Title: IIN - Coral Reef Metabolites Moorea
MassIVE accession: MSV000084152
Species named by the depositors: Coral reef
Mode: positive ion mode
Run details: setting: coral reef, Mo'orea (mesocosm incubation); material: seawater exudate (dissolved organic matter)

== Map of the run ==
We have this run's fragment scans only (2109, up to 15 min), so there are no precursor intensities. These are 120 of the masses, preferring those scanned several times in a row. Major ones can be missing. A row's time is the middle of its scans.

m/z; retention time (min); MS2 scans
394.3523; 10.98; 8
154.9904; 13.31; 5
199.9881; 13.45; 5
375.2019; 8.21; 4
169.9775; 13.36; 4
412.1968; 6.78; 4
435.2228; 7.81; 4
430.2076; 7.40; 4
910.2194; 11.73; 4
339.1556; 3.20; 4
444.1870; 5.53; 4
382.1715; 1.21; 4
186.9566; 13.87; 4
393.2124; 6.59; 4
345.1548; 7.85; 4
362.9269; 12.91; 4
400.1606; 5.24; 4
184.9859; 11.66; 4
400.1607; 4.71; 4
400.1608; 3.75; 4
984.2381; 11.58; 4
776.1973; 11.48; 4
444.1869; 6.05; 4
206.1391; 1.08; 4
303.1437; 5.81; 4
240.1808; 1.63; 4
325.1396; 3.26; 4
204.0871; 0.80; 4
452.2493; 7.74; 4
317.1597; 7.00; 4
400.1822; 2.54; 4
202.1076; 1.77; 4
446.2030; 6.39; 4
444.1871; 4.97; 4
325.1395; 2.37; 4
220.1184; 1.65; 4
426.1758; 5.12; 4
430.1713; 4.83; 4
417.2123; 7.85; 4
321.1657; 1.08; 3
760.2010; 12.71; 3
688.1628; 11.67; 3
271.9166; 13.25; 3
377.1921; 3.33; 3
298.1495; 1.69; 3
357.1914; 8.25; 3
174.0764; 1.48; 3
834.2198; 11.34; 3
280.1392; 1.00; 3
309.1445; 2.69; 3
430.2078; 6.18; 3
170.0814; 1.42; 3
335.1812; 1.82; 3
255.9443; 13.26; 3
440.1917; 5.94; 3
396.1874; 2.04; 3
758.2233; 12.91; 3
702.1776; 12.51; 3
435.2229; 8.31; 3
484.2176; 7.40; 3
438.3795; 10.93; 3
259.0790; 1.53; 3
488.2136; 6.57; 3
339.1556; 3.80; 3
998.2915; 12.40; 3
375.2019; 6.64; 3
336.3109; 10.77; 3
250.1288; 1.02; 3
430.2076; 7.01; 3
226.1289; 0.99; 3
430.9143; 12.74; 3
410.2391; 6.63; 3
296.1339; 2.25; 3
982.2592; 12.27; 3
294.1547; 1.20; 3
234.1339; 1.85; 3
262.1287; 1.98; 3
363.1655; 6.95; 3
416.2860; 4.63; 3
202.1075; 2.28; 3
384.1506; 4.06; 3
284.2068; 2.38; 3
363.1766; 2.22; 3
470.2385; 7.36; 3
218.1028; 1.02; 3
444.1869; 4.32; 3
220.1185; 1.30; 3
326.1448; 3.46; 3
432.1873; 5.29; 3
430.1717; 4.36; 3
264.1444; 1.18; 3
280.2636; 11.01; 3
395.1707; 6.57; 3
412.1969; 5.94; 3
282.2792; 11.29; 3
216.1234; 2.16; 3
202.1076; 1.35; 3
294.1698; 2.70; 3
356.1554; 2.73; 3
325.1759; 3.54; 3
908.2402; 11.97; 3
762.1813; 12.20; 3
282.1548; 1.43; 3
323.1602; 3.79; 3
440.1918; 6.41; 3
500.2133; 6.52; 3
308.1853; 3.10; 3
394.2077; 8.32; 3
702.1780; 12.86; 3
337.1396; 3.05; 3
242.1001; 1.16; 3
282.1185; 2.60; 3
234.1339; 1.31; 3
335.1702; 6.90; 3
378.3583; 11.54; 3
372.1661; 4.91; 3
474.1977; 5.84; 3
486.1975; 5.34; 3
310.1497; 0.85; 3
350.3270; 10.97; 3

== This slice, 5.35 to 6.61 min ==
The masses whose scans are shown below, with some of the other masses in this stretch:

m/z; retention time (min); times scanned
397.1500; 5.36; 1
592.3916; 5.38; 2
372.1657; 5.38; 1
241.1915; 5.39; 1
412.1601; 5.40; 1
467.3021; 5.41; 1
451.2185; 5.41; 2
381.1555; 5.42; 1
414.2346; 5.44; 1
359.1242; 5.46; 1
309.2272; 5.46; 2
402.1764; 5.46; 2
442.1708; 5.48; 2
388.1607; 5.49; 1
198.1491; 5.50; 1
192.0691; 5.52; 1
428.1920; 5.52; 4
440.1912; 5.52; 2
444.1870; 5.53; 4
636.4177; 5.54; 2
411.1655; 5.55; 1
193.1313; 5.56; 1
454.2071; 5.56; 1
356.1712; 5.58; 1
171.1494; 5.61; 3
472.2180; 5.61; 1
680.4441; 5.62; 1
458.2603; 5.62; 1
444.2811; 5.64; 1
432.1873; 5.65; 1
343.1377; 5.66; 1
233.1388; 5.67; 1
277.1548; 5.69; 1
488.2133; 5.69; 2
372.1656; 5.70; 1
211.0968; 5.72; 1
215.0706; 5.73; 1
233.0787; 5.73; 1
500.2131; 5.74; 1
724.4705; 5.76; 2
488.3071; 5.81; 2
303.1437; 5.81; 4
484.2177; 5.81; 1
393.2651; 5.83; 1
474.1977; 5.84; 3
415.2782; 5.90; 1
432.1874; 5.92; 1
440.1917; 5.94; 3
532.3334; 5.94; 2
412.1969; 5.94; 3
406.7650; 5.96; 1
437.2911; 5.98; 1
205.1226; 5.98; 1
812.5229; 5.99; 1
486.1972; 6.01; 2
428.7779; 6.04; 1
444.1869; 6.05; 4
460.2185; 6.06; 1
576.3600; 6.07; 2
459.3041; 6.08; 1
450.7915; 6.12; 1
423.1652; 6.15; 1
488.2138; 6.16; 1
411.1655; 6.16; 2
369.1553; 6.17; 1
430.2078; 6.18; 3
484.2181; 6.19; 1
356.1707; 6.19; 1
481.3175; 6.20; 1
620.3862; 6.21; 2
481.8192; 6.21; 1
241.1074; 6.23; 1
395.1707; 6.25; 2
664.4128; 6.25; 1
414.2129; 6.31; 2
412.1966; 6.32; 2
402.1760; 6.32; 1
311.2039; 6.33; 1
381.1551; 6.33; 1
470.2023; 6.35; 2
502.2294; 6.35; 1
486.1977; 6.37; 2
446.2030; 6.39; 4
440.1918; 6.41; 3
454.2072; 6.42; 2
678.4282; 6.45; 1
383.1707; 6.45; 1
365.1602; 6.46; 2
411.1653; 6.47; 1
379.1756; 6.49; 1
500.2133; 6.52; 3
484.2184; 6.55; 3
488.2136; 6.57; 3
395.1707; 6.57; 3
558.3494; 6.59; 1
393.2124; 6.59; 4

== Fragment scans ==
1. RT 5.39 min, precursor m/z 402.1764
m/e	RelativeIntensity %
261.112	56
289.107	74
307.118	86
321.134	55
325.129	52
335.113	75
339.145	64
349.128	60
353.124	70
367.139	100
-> C18H28NO9+; most likely C18H24O9 as [M+NH4]+. No structure assigned. Confidence 0.98.
Annotated peaks:
261.112 C15H17O4+
289.107 C16H17O5+
307.118 C16H19O6+
321.134 C17H21O6+
325.129 C16H21O7+ loss of C2H7NO2
335.113 C17H19O7+
339.145 C17H23O7+ loss of CH5NO2
349.128 C18H21O7+ loss of 2 H2O + NH3
353.124 C17H21O8+
367.139 C18H23O8+ loss of H2O + NH3

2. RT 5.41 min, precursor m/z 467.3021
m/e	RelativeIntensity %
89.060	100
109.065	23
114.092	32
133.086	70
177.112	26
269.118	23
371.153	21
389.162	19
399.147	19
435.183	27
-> Small ions: 133.086 C6H13O3+, 114.092 C6H12NO+, 109.065 C7H9O+, 89.060 C4H9O2+.

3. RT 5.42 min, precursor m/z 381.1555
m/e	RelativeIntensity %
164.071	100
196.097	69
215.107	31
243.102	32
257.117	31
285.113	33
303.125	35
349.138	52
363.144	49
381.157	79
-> Losses from the precursor: H2O to 363.144.

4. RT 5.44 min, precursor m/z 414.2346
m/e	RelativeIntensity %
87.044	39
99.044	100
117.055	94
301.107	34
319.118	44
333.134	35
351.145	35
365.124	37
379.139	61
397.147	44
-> Composition C17H36NO10+; not identified further. This scan alone may not settle the call. Some main peaks are unassigned, so the spectrum may be mixed.

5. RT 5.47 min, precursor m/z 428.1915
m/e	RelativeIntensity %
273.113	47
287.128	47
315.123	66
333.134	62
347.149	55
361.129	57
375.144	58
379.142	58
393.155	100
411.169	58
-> C20H30NO9+; most likely C20H26O9 as [M+NH4]+. No structure assigned. Confidence 0.97.
Annotated peaks:
287.128 C17H19O4+
315.123 C18H19O5+
333.134 C18H21O6+
347.149 C19H23O6+
361.129 C19H21O7+
375.144 C20H23O7+ loss of 2 H2O + NH3
393.155 C20H25O8+ loss of H2O + NH3

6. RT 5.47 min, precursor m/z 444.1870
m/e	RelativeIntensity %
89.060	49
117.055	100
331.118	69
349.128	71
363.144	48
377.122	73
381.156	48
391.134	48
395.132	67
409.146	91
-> Composition C20H30NO10+; not identified further. Confidence 1.00.
Annotated peaks:
89.060 C4H9O2+
117.055 C5H9O3+
331.118 C18H19O6+
349.128 C18H21O7+
363.144 C19H23O7+
381.156 C19H25O8+ loss of CH5NO2

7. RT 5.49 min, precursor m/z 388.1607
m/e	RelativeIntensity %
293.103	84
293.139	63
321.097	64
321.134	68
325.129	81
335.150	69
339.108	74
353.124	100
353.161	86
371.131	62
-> C17H26NO9+; most likely C17H22O9 as [M+NH4]+. No structure assigned. Confidence 0.97. Class: Prenol lipids.
Annotated peaks:
293.103 C15H17O6+
293.139 C16H21O5+ loss of CH5NO4
321.097 C16H17O7+
325.129 C16H21O7+ loss of CH5NO2
339.108 C16H19O8+
353.124 C17H21O8+ loss of H2O + NH3

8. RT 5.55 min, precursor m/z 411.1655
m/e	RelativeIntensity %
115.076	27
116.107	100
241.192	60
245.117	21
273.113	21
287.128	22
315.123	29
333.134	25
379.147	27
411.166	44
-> C20H27O9+; most likely C20H26O9 as [M+H]+. No structure assigned. Confidence 0.94.
Annotated peaks:
115.076 C6H11O2+
245.117 C15H17O3+
273.113 C16H17O4+
287.128 C17H19O4+
315.123 C18H19O5+
333.134 C18H21O6+ loss of C2H6O3
411.166 precursor

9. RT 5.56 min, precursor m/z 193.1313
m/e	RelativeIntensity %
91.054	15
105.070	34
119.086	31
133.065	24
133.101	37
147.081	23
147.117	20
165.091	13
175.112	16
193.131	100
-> Ion formula probably C9H18N2NaO+. This ion alone may not settle the call.

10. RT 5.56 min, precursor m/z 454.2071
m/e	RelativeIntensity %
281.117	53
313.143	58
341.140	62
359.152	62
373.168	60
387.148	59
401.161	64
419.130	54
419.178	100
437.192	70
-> Ion formula probably C22H32NO9+. This ion alone may not settle the call.

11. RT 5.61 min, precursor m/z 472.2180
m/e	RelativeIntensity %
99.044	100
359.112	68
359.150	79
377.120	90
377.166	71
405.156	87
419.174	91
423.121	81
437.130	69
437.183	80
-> Composition C22H34NO10+; not identified further.

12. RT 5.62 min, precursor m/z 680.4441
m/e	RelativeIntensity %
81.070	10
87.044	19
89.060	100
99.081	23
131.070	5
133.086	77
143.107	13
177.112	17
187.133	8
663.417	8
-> Tentatively OCCOCCOCCOCCOCCOCCOCCCCOCCOCCOCCOCCOCCOCCOCCO or a related isomer (C30H62O15, [M+NH4]+). Confidence 0.52. Class: Organooxygen compounds.
Annotated peaks:
81.070 C6H9+
87.044 C4H7O2+
89.060 C4H9O2+
99.081 C6H11O+
131.070 C6H11O3+
133.086 C6H13O3+
143.107 C8H15O2+
177.112 C8H17O4+
187.133 C10H19O3+
663.417 C30H63O15+ loss of NH3

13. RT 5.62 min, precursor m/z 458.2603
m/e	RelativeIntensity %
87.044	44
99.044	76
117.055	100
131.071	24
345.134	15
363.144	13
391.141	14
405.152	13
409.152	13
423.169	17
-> Small ions: 131.071 C6H11O3+, 117.055 C5H9O3+, 99.044 C5H7O2+, 87.044 C4H7O2+. Ranked ion formulas (unconfirmed): C19H40NO11+ 0.19.

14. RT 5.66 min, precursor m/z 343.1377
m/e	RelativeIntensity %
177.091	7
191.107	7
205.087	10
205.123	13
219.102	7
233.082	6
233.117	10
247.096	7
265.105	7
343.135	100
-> Ion formula probably C14H24NaO8+. This scan alone may not settle the call. Confidence 0.52.
Annotated peaks:
177.091 C11H13O2+
191.107 C12H15O2+
205.087 C12H13O3+
205.123 C13H17O2+
219.102 C13H15O3+
233.082 C13H13O4+
247.096 C14H15O4+
265.105 C12H18NaO5+ loss of C2H6O3
343.135 precursor

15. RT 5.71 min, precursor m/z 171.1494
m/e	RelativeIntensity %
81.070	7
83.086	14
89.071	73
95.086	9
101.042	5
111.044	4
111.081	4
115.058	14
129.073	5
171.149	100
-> C9H19N2O+; most likely C9H18N2O as [M+H]+. No structure assigned. Confidence 0.87.
Possible structures for C9H18N2O [M+H]+ (probability):
3-Cyclohexyl-1,1-dimethylurea, CN(C)C(=O)NC1CCCCC1 17%
1-Cyclohexyl-3-ethylurea, CCNC(=O)NC1CCCCC1 5%
not listed 78%
Annotated peaks:
81.070 C6H9+ loss of C3H10N2O
83.086 C6H11+ loss of C3H8N2O
89.071 C3H9N2O+ loss of C6H10
95.086 C7H11+ loss of C2H8N2O
111.081 C7H11O+ loss of C2H8N2
171.149 precursor

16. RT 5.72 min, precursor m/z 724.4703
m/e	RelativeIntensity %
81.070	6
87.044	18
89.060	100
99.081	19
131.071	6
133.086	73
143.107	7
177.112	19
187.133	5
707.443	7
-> Ion formula probably C32H70NO16+. Confidence 0.59.
Possible structures for C32H66O16 [M+NH4]+ (probability):
OCCOCCOCCOCCOCCOCCOCCOCCCCOCCOCCOCCOCCOCCOCCOCCO (in silico) 11%
CCOCCOCCOCCOCCOCCOCCOCCOCCOCCOCCOCCOCCOCCOCCOCCO 4%
not listed 85%
Annotated peaks:
81.070 C6H9+
87.044 C4H7O2+
89.060 C4H9O2+
99.081 C6H11O+
131.071 C6H11O3+
133.086 C6H13O3+
143.107 C8H15O2+
177.112 C8H17O4+
187.133 C10H19O3+
707.443 C32H67O16+ loss of NH3

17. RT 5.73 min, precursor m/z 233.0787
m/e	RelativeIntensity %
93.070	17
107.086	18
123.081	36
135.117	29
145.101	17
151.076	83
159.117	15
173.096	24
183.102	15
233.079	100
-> Ion formula probably C11H14NaO4+. Confidence 0.50.
Annotated peaks:
93.070 C7H9+
107.086 C8H11+
123.081 C8H11O+
151.076 C9H11O2+ loss of C2H3NaO2
233.079 precursor

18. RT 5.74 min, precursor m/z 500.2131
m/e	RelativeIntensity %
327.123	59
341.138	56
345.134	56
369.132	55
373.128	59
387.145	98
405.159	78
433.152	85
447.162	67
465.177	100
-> Composition C23H34NO11+; not identified further.

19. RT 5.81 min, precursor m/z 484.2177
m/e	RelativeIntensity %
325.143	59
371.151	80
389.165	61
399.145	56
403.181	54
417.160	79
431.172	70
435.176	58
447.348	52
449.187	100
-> C23H34NO10+; most likely C23H30O10 as [M+NH4]+. No structure assigned.

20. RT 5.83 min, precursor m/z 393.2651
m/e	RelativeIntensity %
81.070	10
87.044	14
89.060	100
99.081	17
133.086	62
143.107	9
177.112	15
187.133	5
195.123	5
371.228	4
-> Small ions: 143.107 C8H15O2+, 133.086 C6H13O3+, 99.081 C6H11O+, 89.060 C4H9O2+, 87.044 C4H7O2+, 81.070 C6H9+. Ranked ion formulas (unconfirmed): C23H37O5+ 0.22.

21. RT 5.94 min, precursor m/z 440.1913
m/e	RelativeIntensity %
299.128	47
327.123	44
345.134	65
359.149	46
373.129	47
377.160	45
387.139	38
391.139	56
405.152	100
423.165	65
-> Composition C21H30NO9+; not identified further. Confidence 1.00.
Annotated peaks:
299.128 C18H19O4+
327.123 C19H19O5+
345.134 C19H21O6+
359.149 C20H23O6+
373.129 C20H21O7+
377.160 C20H25O7+ loss of CH5NO2
391.139 C20H23O8+
423.165 C21H27O9+ loss of NH3

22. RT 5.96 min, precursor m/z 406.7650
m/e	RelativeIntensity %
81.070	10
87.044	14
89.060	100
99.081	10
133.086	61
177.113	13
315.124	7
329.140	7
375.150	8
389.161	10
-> Small ions: 133.086 C6H13O3+, 99.081 C6H11O+, 89.060 C4H9O2+, 87.044 C4H7O2+, 81.070 C6H9+.

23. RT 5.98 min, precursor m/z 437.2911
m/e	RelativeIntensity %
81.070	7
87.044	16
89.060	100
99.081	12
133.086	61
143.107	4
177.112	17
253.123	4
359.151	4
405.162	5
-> Ion formula probably C25H41O6+. Confidence 0.66.
Annotated peaks:
81.070 C6H9+
87.044 C4H7O2+
99.081 C6H11O+
143.107 C8H15O2+

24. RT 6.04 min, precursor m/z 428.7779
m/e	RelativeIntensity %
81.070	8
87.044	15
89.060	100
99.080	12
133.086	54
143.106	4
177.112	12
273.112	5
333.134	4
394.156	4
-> Small ions: 133.086 C6H13O3+, 99.080 C6H11O+, 89.060 C4H9O2+, 87.044 C4H7O2+, 81.070 C6H9+.

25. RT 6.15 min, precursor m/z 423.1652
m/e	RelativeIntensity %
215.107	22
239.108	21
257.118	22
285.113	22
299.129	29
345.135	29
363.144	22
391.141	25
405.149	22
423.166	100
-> C21H27O9+; most likely C21H26O9 as [M+H]+. No structure assigned. Confidence 0.87.
Annotated peaks:
215.107 C14H15O2+
257.118 C16H17O3+
285.113 C17H17O4+
299.129 C18H19O4+
363.144 C19H23O7+ loss of C2H4O2
391.141 C20H23O8+ loss of CH4O
423.166 precursor

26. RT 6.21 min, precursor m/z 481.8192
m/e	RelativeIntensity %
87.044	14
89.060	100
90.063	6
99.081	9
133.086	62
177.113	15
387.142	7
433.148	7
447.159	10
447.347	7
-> Small ions: 133.086 C6H13O3+, 99.081 C6H11O+, 89.060 C4H9O2+, 87.044 C4H7O2+.

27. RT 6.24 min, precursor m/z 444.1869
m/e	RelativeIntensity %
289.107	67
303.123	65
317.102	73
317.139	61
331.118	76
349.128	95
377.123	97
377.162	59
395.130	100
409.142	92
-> C20H30NO10+; most likely C20H26O10 as [M+NH4]+. No structure assigned. Confidence 0.98.
Annotated peaks:
303.123 C17H19O5+
317.102 C17H17O6+
317.139 C18H21O5+
331.118 C18H19O6+
349.128 C18H21O7+
377.123 C19H21O8+

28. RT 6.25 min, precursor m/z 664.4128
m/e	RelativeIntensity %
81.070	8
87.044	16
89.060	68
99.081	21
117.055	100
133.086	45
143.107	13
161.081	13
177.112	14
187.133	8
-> C29H62NO15+; most likely C29H58O15 as [M+NH4]+. No structure assigned. Confidence 0.91.
Annotated peaks:
81.070 C6H9+
87.044 C4H7O2+
89.060 C4H9O2+
99.081 C6H11O+
117.055 C5H9O3+
133.086 C6H13O3+
143.107 C8H15O2+
161.081 C7H13O4+
177.112 C8H17O4+
187.133 C10H19O3+

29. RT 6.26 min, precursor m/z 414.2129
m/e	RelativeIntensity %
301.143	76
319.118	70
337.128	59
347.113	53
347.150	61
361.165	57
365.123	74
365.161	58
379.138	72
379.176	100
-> C20H32NO8+; most likely C20H28O8 as [M+NH4]+. No structure assigned. Confidence 0.98.
Annotated peaks:
301.143 C18H21O4+
319.118 C17H19O6+
337.128 C17H21O7+
347.150 C19H23O6+
361.165 C20H25O6+ loss of 2 H2O + NH3
379.176 C20H27O7+ loss of H2O + NH3

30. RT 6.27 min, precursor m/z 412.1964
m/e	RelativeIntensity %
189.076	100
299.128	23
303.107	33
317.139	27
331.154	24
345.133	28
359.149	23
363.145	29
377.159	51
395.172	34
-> C20H30NO8+; most likely C20H26O8 as [M+NH4]+. No structure assigned. Confidence 0.99.
Annotated peaks:
189.076 C8H13O5+
299.128 C18H19O4+
303.107 C13H19O8+
317.139 C18H21O5+
331.154 C19H23O5+
345.133 C19H21O6+
359.149 C20H23O6+ loss of 2 H2O + NH3
363.145 C19H23O7+
377.159 C20H25O7+ loss of H2O + NH3

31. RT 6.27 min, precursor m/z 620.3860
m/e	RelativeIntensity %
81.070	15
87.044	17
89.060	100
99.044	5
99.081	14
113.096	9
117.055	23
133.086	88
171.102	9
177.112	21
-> C27H58NO14+; most likely C27H54O14 as [M+NH4]+. No structure assigned. Confidence 0.98.
Annotated peaks:
81.070 C6H9+
87.044 C4H7O2+
89.060 C4H9O2+
99.044 C5H7O2+
99.081 C6H11O+
113.096 C7H13O+
117.055 C5H9O3+
133.086 C6H13O3+
171.102 C9H15O3+
177.112 C8H17O4+

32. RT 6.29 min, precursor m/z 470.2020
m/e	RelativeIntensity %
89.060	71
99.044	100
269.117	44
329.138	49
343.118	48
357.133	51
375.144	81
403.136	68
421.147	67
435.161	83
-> Composition C22H32NO10+; not identified further. Confidence 0.91.
Annotated peaks:
89.060 C4H9O2+
99.044 C5H7O2+
329.138 C19H21O5+
343.118 C19H19O6+
357.133 C20H21O6+
375.144 C20H23O7+

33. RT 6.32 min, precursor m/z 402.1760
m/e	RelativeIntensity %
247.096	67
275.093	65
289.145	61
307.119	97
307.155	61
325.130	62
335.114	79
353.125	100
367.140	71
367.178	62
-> C18H28NO9+; most likely C18H24O9 as [M+NH4]+. No structure assigned.

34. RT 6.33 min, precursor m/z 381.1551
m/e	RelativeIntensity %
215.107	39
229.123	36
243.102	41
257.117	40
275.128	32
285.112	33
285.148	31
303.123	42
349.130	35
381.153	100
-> Composition C19H25O8+; not identified further. Confidence 1.00.
Annotated peaks:
215.107 C14H15O2+
229.123 C15H17O2+
243.102 C15H15O3+
257.117 C16H17O3+
275.128 C16H19O4+
285.112 C17H17O4+
285.148 C18H21O3+ loss of CH4O5
303.123 C17H19O5+ loss of C2H6O3
349.130 C18H21O7+ loss of CH4O
381.153 precursor

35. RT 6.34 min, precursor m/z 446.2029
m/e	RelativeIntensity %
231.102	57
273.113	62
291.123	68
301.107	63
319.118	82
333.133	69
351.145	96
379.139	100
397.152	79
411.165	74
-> C20H32NO10+; most likely C20H28O10 as [M+NH4]+. No structure assigned. Confidence 0.96.
Annotated peaks:
231.102 C14H15O3+
301.107 C17H17O5+
319.118 C17H19O6+
333.133 C18H21O6+
351.145 C18H23O7+
379.139 C19H23O8+
411.165 C20H27O9+ loss of H2O + NH3

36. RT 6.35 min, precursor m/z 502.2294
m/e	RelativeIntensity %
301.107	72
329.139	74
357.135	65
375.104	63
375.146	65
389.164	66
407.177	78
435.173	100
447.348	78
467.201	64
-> Ion formula probably C23H36NO11+. This ion alone may not settle the call.

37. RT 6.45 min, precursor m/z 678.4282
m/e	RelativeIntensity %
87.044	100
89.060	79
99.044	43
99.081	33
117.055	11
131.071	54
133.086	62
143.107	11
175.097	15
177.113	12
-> C30H64NO15+; most likely C30H60O15 as [M+NH4]+. No structure assigned. Confidence 0.98.
Annotated peaks:
87.044 C4H7O2+
89.060 C4H9O2+
99.044 C5H7O2+
99.081 C6H11O+
117.055 C5H9O3+
131.071 C6H11O3+
133.086 C6H13O3+
143.107 C8H15O2+
175.097 C8H15O4+
177.113 C8H17O4+

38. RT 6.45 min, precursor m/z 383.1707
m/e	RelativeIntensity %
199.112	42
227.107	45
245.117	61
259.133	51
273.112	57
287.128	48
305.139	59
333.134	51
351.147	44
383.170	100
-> Composition C19H27O8+; not identified further. Confidence 1.00.
Annotated peaks:
199.112 C14H15O+
245.117 C15H17O3+
259.133 C16H19O3+
273.112 C16H17O4+
287.128 C17H19O4+
305.139 C17H21O5+ loss of C2H6O3
333.134 C18H21O6+
383.170 precursor

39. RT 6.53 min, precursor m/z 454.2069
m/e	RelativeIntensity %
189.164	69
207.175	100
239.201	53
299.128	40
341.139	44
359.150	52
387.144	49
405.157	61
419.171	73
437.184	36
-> C22H32NO9+; most likely C22H28O9 as [M+NH4]+. No structure assigned. Confidence 0.97.
Annotated peaks:
189.164 C14H21+
207.175 C14H23O+
239.201 C15H27O2+
341.139 C20H21O5+
359.150 C20H23O6+
387.144 C21H23O7+
419.171 C22H27O8+ loss of H2O + NH3

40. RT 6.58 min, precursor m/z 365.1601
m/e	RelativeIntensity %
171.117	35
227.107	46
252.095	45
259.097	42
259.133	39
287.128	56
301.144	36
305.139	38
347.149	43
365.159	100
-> Composition C19H25O7+; not identified further. Confidence 1.00.
Annotated peaks:
171.117 C13H15+
227.107 C15H15O2+
259.097 C15H15O4+
259.133 C16H19O3+
287.128 C17H19O4+ loss of C2H6O3
301.144 C18H21O4+ loss of CH2O2 + H2O
305.139 C17H21O5+ loss of C2H4O2
347.149 C19H23O6+ loss of H2O
365.159 precursor

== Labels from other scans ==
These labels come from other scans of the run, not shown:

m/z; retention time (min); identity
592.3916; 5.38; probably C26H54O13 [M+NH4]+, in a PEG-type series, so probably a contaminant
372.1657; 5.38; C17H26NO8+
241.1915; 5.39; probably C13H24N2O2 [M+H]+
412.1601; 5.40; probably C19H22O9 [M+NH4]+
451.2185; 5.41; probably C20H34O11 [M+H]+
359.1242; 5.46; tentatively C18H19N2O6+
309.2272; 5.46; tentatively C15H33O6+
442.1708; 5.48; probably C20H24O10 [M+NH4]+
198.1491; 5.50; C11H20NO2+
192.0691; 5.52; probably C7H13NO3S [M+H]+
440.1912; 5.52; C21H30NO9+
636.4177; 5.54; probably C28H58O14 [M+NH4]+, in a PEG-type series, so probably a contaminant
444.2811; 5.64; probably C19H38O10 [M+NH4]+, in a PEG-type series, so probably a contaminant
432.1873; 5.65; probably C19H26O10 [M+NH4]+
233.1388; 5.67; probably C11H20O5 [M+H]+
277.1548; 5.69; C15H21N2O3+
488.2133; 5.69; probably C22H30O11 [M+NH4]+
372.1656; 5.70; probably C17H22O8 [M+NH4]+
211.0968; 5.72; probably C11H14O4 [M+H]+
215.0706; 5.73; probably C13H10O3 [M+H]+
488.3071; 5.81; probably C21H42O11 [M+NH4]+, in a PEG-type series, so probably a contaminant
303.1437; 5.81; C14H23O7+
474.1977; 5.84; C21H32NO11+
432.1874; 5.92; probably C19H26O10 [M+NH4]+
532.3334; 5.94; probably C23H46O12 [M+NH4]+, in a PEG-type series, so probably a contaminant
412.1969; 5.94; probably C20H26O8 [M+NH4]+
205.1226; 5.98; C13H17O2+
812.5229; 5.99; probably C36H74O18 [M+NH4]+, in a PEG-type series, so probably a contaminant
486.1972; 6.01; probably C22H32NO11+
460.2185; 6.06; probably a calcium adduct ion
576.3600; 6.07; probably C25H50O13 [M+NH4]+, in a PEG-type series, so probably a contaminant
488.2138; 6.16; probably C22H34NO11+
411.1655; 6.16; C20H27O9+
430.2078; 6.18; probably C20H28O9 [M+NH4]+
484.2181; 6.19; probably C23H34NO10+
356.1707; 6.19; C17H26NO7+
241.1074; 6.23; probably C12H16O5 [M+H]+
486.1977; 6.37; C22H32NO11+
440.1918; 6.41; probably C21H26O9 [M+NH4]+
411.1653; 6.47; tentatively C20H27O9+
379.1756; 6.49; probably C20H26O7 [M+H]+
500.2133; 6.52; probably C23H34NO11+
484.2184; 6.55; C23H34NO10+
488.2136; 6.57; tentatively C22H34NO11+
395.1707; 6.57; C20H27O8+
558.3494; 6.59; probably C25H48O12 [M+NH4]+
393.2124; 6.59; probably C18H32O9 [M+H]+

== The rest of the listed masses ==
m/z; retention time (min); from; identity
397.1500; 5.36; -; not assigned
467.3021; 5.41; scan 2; not assigned
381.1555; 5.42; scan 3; not assigned
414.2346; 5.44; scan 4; probably C17H36NO10+ (the spectrum may be mixed)
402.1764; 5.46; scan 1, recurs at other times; probably C18H24O9 [M+NH4]+ (perhaps background, or a peak's tail)
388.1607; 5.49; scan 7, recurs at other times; probably C17H22O9 [M+NH4]+ (perhaps background, or a peak's tail)
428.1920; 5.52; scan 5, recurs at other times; probably C20H26O9 [M+NH4]+ (perhaps background, or a peak's tail)
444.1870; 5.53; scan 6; C20H30NO10+
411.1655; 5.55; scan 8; probably C20H26O9 [M+H]+
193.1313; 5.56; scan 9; tentatively C9H18N2NaO+
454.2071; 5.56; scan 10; tentatively C22H32NO9+
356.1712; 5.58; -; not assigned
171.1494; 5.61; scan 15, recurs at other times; probably C9H18N2O [M+H]+ (perhaps background, or a peak's tail)
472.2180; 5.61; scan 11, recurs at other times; probably C22H34NO10+ (perhaps background, or a peak's tail)
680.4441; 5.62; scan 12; tentatively OCCOCCOCCOCCOCCOCCOCCCCOCCOCCOCCOCCOCCOCCOCCO or an isomer, C30H62O15 [M+NH4]+, usually a lab contaminant
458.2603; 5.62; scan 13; not assigned
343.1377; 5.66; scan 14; tentatively C14H24NaO8+
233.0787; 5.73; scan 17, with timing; probably [M+Na]+ of the molecule that gives 211.0968 (C11H14O4)
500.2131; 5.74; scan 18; probably C23H34NO11+
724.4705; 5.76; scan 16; tentatively C32H70NO16+, in a PEG-type series, so probably a contaminant
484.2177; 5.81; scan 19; probably C23H30O10 [M+NH4]+
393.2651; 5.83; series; likely a PEG-type polymer or detergent, one of a series with steps of C2H4O
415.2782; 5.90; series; likely a PEG-type polymer or detergent, one of a series with steps of C2H4O
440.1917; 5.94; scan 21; C21H30NO9+
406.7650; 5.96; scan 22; not assigned
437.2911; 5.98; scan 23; tentatively C25H41O6+, in a PEG-type series, so probably a contaminant
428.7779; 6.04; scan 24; not assigned
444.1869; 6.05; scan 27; probably C20H26O10 [M+NH4]+
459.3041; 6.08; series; likely a PEG-type polymer or detergent, one of a series with steps of C2H4O
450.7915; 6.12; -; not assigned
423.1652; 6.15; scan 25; probably C21H26O9 [M+H]+
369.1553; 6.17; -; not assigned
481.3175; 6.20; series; likely a PEG-type polymer or detergent, one of a series with steps of C2H4O
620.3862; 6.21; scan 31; probably C27H54O14 [M+NH4]+, in a PEG-type series, so probably a contaminant
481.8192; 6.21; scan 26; not assigned
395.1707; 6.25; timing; probably [M+H]+ of the molecule that gives 412.1966 (C20H26O8)
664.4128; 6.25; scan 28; probably C29H58O15 [M+NH4]+, in a PEG-type series, so probably a contaminant
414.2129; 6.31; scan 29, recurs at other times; probably C20H28O8 [M+NH4]+ (perhaps background, or a peak's tail)
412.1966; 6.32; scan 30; probably C20H26O8 [M+NH4]+
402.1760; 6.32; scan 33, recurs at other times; probably C18H24O9 [M+NH4]+ (perhaps background, or a peak's tail)
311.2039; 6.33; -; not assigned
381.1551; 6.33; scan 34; C19H25O8+
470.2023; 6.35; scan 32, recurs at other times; C22H32NO10+ (perhaps background, or a peak's tail)
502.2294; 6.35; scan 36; tentatively C23H36NO11+
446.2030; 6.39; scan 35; probably C20H28O10 [M+NH4]+
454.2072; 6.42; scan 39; probably C22H28O9 [M+NH4]+
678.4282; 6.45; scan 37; probably C30H60O15 [M+NH4]+
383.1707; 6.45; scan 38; C19H27O8+
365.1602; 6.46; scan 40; C19H25O7+

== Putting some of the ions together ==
- At 5.72 min, 2 masses probably come from one molecule, C11H14O4: 211.0968 [M+H]+ and 233.0787 [M+Na]+.
- At 6.32 min, 2 masses probably come from one molecule, C20H26O8: 412.1966 [M+NH4]+ and 395.1707 [M+H]+.